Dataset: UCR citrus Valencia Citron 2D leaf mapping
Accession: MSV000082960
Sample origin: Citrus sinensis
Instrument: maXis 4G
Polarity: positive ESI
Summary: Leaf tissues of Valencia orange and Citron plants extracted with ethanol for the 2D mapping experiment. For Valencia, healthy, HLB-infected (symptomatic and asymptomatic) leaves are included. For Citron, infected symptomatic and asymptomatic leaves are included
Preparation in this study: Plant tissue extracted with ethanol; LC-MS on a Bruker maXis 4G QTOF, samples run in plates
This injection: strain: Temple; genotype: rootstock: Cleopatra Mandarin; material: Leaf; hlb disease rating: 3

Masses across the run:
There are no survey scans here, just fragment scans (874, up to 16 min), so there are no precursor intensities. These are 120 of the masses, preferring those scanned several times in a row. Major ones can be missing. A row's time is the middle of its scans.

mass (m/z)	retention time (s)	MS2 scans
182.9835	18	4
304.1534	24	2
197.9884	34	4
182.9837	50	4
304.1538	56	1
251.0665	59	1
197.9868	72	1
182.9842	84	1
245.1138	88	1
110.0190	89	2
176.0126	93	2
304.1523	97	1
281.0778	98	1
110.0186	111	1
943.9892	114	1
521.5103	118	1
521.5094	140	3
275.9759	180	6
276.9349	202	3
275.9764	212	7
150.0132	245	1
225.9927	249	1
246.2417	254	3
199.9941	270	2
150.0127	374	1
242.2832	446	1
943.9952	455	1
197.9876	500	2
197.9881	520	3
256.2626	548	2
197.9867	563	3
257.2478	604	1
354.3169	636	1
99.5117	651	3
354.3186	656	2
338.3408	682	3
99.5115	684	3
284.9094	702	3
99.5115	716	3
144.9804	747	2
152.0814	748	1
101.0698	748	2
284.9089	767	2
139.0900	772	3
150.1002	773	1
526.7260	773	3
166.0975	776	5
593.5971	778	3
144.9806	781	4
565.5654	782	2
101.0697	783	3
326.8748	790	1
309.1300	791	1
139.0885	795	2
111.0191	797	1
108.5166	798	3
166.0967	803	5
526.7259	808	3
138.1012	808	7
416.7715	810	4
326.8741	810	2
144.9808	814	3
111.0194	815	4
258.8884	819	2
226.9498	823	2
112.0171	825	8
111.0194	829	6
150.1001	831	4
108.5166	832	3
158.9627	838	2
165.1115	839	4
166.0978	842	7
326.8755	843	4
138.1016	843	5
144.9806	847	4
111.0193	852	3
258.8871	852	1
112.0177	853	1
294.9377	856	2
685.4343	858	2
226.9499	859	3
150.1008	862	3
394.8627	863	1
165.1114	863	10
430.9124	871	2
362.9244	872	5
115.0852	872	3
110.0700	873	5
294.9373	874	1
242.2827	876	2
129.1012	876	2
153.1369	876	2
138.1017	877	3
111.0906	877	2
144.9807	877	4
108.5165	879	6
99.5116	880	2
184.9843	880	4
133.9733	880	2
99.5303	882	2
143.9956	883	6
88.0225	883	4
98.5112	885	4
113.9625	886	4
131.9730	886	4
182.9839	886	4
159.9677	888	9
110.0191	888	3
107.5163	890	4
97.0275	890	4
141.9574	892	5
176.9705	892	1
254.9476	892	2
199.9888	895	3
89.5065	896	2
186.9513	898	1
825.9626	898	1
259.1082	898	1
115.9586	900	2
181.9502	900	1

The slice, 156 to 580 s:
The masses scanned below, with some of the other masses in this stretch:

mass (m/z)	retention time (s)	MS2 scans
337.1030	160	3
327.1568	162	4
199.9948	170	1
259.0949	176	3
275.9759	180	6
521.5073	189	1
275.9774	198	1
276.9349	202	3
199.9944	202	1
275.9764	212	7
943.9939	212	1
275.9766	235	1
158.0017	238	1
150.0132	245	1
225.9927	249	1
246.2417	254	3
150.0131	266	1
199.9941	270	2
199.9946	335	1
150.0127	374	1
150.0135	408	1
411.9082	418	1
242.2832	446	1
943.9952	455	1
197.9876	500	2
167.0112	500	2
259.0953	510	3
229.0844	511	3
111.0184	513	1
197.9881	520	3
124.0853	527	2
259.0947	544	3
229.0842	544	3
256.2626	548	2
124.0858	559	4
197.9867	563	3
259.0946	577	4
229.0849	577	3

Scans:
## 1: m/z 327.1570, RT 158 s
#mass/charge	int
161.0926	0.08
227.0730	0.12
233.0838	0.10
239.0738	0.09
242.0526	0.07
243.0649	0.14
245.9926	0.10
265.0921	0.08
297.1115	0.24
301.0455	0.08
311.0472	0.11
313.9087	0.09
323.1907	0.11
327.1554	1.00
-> The ion is C20H23O4+. This scan alone may not settle the call.

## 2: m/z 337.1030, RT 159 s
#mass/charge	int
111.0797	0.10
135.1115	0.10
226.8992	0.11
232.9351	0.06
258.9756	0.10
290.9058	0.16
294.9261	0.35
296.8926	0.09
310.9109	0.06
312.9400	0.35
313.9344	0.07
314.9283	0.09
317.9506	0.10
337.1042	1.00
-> Ion formula probably C18H18NaO5+. This scan alone may not settle the call. Some main peaks are unassigned, so the spectrum may be mixed.

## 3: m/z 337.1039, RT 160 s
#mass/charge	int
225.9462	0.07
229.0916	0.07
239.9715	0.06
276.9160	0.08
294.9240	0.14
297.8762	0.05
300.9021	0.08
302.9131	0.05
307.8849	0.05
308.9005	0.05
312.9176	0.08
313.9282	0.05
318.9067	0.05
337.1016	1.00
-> Ion formula probably C18H18NaO5+. This scan alone may not settle the call.

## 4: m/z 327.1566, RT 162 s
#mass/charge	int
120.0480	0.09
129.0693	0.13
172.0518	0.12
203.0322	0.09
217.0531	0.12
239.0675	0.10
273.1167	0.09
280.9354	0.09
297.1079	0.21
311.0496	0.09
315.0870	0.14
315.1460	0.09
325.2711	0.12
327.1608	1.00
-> The ion is C20H23O4+. This scan alone may not settle the call.

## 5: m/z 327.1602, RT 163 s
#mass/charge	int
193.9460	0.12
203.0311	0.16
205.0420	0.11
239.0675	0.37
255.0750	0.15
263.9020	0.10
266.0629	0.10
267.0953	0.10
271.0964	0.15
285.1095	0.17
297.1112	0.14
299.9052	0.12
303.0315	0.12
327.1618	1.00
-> Ion formula probably C20H23O4+.

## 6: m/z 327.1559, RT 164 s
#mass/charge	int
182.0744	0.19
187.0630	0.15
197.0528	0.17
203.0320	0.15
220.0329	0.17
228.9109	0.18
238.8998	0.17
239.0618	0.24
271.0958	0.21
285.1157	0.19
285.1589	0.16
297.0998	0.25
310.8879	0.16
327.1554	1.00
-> The ion is C20H23O4+. This scan alone may not settle the call. Some main peaks are unassigned, so the spectrum may be mixed.

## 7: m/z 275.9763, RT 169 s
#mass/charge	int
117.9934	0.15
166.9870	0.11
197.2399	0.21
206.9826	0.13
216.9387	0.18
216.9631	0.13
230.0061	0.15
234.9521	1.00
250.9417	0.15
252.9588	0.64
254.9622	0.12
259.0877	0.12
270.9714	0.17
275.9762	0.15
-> Likely inorganic or metal-containing ion. This scan alone may not settle the call.

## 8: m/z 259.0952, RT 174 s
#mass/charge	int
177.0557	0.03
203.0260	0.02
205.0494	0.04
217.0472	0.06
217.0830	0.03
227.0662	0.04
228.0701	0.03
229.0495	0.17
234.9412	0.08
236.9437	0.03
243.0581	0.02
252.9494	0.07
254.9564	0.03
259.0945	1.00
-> The ion is C15H15O4+. This scan alone may not settle the call.

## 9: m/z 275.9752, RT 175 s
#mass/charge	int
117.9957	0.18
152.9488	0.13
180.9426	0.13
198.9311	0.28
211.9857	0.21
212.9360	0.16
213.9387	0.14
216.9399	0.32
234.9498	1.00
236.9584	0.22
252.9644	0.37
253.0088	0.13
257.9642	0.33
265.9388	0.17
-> Likely inorganic or metal-containing ion. This scan alone may not settle the call.

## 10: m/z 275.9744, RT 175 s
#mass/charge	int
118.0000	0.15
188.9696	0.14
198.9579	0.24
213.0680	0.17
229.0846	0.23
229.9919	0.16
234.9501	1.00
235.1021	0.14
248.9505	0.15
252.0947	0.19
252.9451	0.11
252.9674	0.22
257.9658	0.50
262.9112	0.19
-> Likely inorganic or metal-containing ion. This scan alone may not settle the call.

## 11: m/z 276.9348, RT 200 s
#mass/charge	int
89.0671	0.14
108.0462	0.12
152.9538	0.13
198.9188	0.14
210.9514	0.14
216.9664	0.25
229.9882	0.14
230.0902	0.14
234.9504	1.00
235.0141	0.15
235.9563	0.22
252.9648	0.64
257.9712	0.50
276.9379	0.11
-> Likely inorganic or metal-containing ion. This scan alone may not settle the call.

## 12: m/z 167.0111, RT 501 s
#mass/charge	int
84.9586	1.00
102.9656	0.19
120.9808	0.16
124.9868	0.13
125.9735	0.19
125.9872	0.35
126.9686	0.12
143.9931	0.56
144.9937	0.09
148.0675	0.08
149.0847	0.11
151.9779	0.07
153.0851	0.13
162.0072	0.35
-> Likely inorganic or metal-containing ion.

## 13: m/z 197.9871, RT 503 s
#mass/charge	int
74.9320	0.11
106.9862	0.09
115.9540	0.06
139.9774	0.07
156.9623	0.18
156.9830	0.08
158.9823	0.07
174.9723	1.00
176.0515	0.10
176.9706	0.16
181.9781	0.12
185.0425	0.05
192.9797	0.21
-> Likely inorganic or metal-containing ion.

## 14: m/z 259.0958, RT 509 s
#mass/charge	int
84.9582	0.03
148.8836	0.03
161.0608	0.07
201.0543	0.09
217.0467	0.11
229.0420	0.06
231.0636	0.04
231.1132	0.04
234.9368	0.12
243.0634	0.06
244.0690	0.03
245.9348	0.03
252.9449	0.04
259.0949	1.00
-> The ion is C15H15O4+. This scan alone may not settle the call.

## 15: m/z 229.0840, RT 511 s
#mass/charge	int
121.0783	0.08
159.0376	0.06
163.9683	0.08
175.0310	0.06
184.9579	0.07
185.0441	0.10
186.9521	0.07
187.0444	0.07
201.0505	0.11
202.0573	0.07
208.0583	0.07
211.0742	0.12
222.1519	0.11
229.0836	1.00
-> The ion is C14H13O3+. This scan alone may not settle the call.

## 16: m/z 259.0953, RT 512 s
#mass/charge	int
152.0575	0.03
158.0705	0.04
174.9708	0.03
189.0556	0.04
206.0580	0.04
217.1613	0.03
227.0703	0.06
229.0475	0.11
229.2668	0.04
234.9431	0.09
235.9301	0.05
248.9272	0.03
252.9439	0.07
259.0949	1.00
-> The ion is C15H15O4+. This scan alone may not settle the call.

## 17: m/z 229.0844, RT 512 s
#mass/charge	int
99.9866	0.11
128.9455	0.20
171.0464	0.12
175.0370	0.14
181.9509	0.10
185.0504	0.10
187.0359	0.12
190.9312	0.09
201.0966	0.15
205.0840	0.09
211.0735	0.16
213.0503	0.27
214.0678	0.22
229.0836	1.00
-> Ion formula probably C14H13O3+. This scan alone may not settle the call. Some main peaks are unassigned, so the spectrum may be mixed.

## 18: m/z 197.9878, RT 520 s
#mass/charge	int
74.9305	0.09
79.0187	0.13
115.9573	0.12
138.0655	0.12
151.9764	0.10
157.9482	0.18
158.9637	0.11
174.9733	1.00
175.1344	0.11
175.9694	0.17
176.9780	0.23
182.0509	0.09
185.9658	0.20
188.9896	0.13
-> Likely inorganic or metal-containing ion. This scan alone may not settle the call.

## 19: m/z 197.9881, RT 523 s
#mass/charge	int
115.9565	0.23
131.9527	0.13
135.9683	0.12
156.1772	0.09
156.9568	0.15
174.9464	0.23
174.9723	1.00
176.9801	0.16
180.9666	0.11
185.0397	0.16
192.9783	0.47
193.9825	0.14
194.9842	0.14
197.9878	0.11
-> Likely inorganic or metal-containing ion. This scan alone may not settle the call.

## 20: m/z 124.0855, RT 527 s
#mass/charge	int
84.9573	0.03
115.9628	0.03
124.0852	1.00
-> Likely inorganic or metal-containing ion. This scan alone may not settle the call.

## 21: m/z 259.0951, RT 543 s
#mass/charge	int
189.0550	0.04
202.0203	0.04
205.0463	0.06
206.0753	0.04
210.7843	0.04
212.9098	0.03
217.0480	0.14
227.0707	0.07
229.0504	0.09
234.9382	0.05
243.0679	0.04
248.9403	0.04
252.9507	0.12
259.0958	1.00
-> Ion formula probably C15H15O4+.

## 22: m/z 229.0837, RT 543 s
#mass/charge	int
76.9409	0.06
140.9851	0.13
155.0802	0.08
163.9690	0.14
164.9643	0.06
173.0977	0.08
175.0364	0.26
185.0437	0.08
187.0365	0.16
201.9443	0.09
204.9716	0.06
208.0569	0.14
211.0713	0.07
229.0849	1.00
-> The ion is C14H13O3+. This scan alone may not settle the call.

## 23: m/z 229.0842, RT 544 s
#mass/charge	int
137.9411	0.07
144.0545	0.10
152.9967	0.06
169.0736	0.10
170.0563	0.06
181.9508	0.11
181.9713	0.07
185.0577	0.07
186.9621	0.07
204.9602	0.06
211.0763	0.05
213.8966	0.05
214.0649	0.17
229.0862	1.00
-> The ion is C14H13O3+. This scan alone may not settle the call.

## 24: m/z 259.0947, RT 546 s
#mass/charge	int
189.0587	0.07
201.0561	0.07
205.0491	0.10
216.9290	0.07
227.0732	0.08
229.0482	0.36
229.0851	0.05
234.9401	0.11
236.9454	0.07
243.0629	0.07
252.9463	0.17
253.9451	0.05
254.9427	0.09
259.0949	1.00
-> The ion is C15H15O4+. This scan alone may not settle the call.

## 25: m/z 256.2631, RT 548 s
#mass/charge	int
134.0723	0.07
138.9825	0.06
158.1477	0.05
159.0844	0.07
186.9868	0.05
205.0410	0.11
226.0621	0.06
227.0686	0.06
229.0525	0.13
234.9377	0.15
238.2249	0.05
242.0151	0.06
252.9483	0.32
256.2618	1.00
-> Ion formula probably C16H34NO+. This scan alone may not settle the call.

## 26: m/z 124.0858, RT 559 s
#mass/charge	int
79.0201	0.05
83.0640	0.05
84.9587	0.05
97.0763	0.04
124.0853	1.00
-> The ion is C6H10N3+. This scan alone may not settle the call.

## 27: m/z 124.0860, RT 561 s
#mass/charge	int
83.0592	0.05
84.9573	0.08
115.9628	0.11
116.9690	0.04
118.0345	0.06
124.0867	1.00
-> Ion formula probably C6H10N3+. This scan alone may not settle the call.

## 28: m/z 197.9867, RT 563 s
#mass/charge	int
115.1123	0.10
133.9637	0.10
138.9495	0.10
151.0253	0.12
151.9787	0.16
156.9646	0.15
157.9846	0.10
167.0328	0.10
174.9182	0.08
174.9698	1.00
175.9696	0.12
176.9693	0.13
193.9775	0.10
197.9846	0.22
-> Likely inorganic or metal-containing ion. This scan alone may not settle the call.

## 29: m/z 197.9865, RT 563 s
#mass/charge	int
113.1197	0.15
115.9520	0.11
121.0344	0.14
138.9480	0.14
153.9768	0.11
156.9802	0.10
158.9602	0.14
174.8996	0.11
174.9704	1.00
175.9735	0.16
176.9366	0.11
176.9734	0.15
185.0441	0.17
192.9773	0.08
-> Likely inorganic or metal-containing ion. This scan alone may not settle the call.

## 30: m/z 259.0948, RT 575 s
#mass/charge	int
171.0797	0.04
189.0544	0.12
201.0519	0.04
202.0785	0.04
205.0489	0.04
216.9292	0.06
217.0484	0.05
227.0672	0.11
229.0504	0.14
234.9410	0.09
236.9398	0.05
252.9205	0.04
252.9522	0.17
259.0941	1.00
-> The ion is C15H15O4+. This scan alone may not settle the call.

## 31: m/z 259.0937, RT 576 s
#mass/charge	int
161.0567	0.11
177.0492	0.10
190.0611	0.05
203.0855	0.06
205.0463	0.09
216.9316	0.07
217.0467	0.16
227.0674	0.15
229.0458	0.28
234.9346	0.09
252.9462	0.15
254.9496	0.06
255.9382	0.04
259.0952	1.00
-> Ion formula probably C13H16NaO4+.

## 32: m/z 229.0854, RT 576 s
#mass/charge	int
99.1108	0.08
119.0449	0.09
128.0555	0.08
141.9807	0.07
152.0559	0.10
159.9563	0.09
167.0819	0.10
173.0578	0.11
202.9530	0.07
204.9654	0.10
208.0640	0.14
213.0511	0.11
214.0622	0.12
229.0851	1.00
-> The ion is C14H13O3+. This scan alone may not settle the call.

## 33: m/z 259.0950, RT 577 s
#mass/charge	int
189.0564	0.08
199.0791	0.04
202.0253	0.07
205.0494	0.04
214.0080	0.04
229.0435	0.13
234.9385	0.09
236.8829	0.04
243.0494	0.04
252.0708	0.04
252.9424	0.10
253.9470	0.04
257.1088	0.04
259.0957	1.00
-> The ion is C15H15O4+. This scan alone may not settle the call.

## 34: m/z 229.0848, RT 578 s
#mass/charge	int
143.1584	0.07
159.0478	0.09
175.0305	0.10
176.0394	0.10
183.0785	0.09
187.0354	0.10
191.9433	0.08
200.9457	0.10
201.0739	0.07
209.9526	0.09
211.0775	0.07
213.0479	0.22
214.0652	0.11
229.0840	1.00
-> The ion is C14H13O3+. This scan alone may not settle the call.

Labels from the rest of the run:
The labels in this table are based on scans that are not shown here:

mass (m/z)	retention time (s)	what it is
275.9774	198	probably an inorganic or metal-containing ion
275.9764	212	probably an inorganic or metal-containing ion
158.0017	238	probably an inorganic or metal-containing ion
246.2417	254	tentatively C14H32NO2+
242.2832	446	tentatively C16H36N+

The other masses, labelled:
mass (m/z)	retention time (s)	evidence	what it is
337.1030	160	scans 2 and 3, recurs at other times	tentatively C18H18NaO5+ (the spectrum may be mixed) (perhaps background, or a peak's tail)
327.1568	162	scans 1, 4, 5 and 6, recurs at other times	probably C20H23O4+ (perhaps background, or a peak's tail)
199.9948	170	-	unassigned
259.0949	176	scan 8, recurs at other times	probably C15H15O4+ (perhaps background, or a peak's tail)
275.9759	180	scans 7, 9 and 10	probably an inorganic or metal-containing ion
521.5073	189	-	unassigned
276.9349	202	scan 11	probably an inorganic or metal-containing ion
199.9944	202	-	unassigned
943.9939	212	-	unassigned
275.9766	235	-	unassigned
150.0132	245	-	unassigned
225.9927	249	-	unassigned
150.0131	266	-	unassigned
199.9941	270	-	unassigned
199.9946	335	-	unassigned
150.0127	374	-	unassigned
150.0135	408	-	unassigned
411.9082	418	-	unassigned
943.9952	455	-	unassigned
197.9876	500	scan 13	probably an inorganic or metal-containing ion
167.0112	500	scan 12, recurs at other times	probably an inorganic or metal-containing ion (perhaps background, or a peak's tail)
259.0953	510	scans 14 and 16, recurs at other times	probably C15H15O4+ (perhaps background, or a peak's tail)
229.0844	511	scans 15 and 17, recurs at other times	probably C14H13O3+ (perhaps background, or a peak's tail)
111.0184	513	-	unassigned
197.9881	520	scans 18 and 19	probably an inorganic or metal-containing ion
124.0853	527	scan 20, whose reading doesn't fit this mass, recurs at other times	unassigned (perhaps background, or a peak's tail)
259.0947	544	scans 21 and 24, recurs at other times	tentatively C15H15O4+ (perhaps background, or a peak's tail)
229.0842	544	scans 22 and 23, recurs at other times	probably C14H13O3+ (perhaps background, or a peak's tail)
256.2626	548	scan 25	tentatively C16H34NO+
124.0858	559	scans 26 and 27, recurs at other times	probably C6H10N3+ (perhaps background, or a peak's tail)
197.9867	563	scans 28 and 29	probably an inorganic or metal-containing ion
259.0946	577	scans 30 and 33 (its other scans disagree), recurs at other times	probably C15H15O4+ (perhaps background, or a peak's tail)
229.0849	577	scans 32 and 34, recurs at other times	probably C14H13O3+ (perhaps background, or a peak's tail)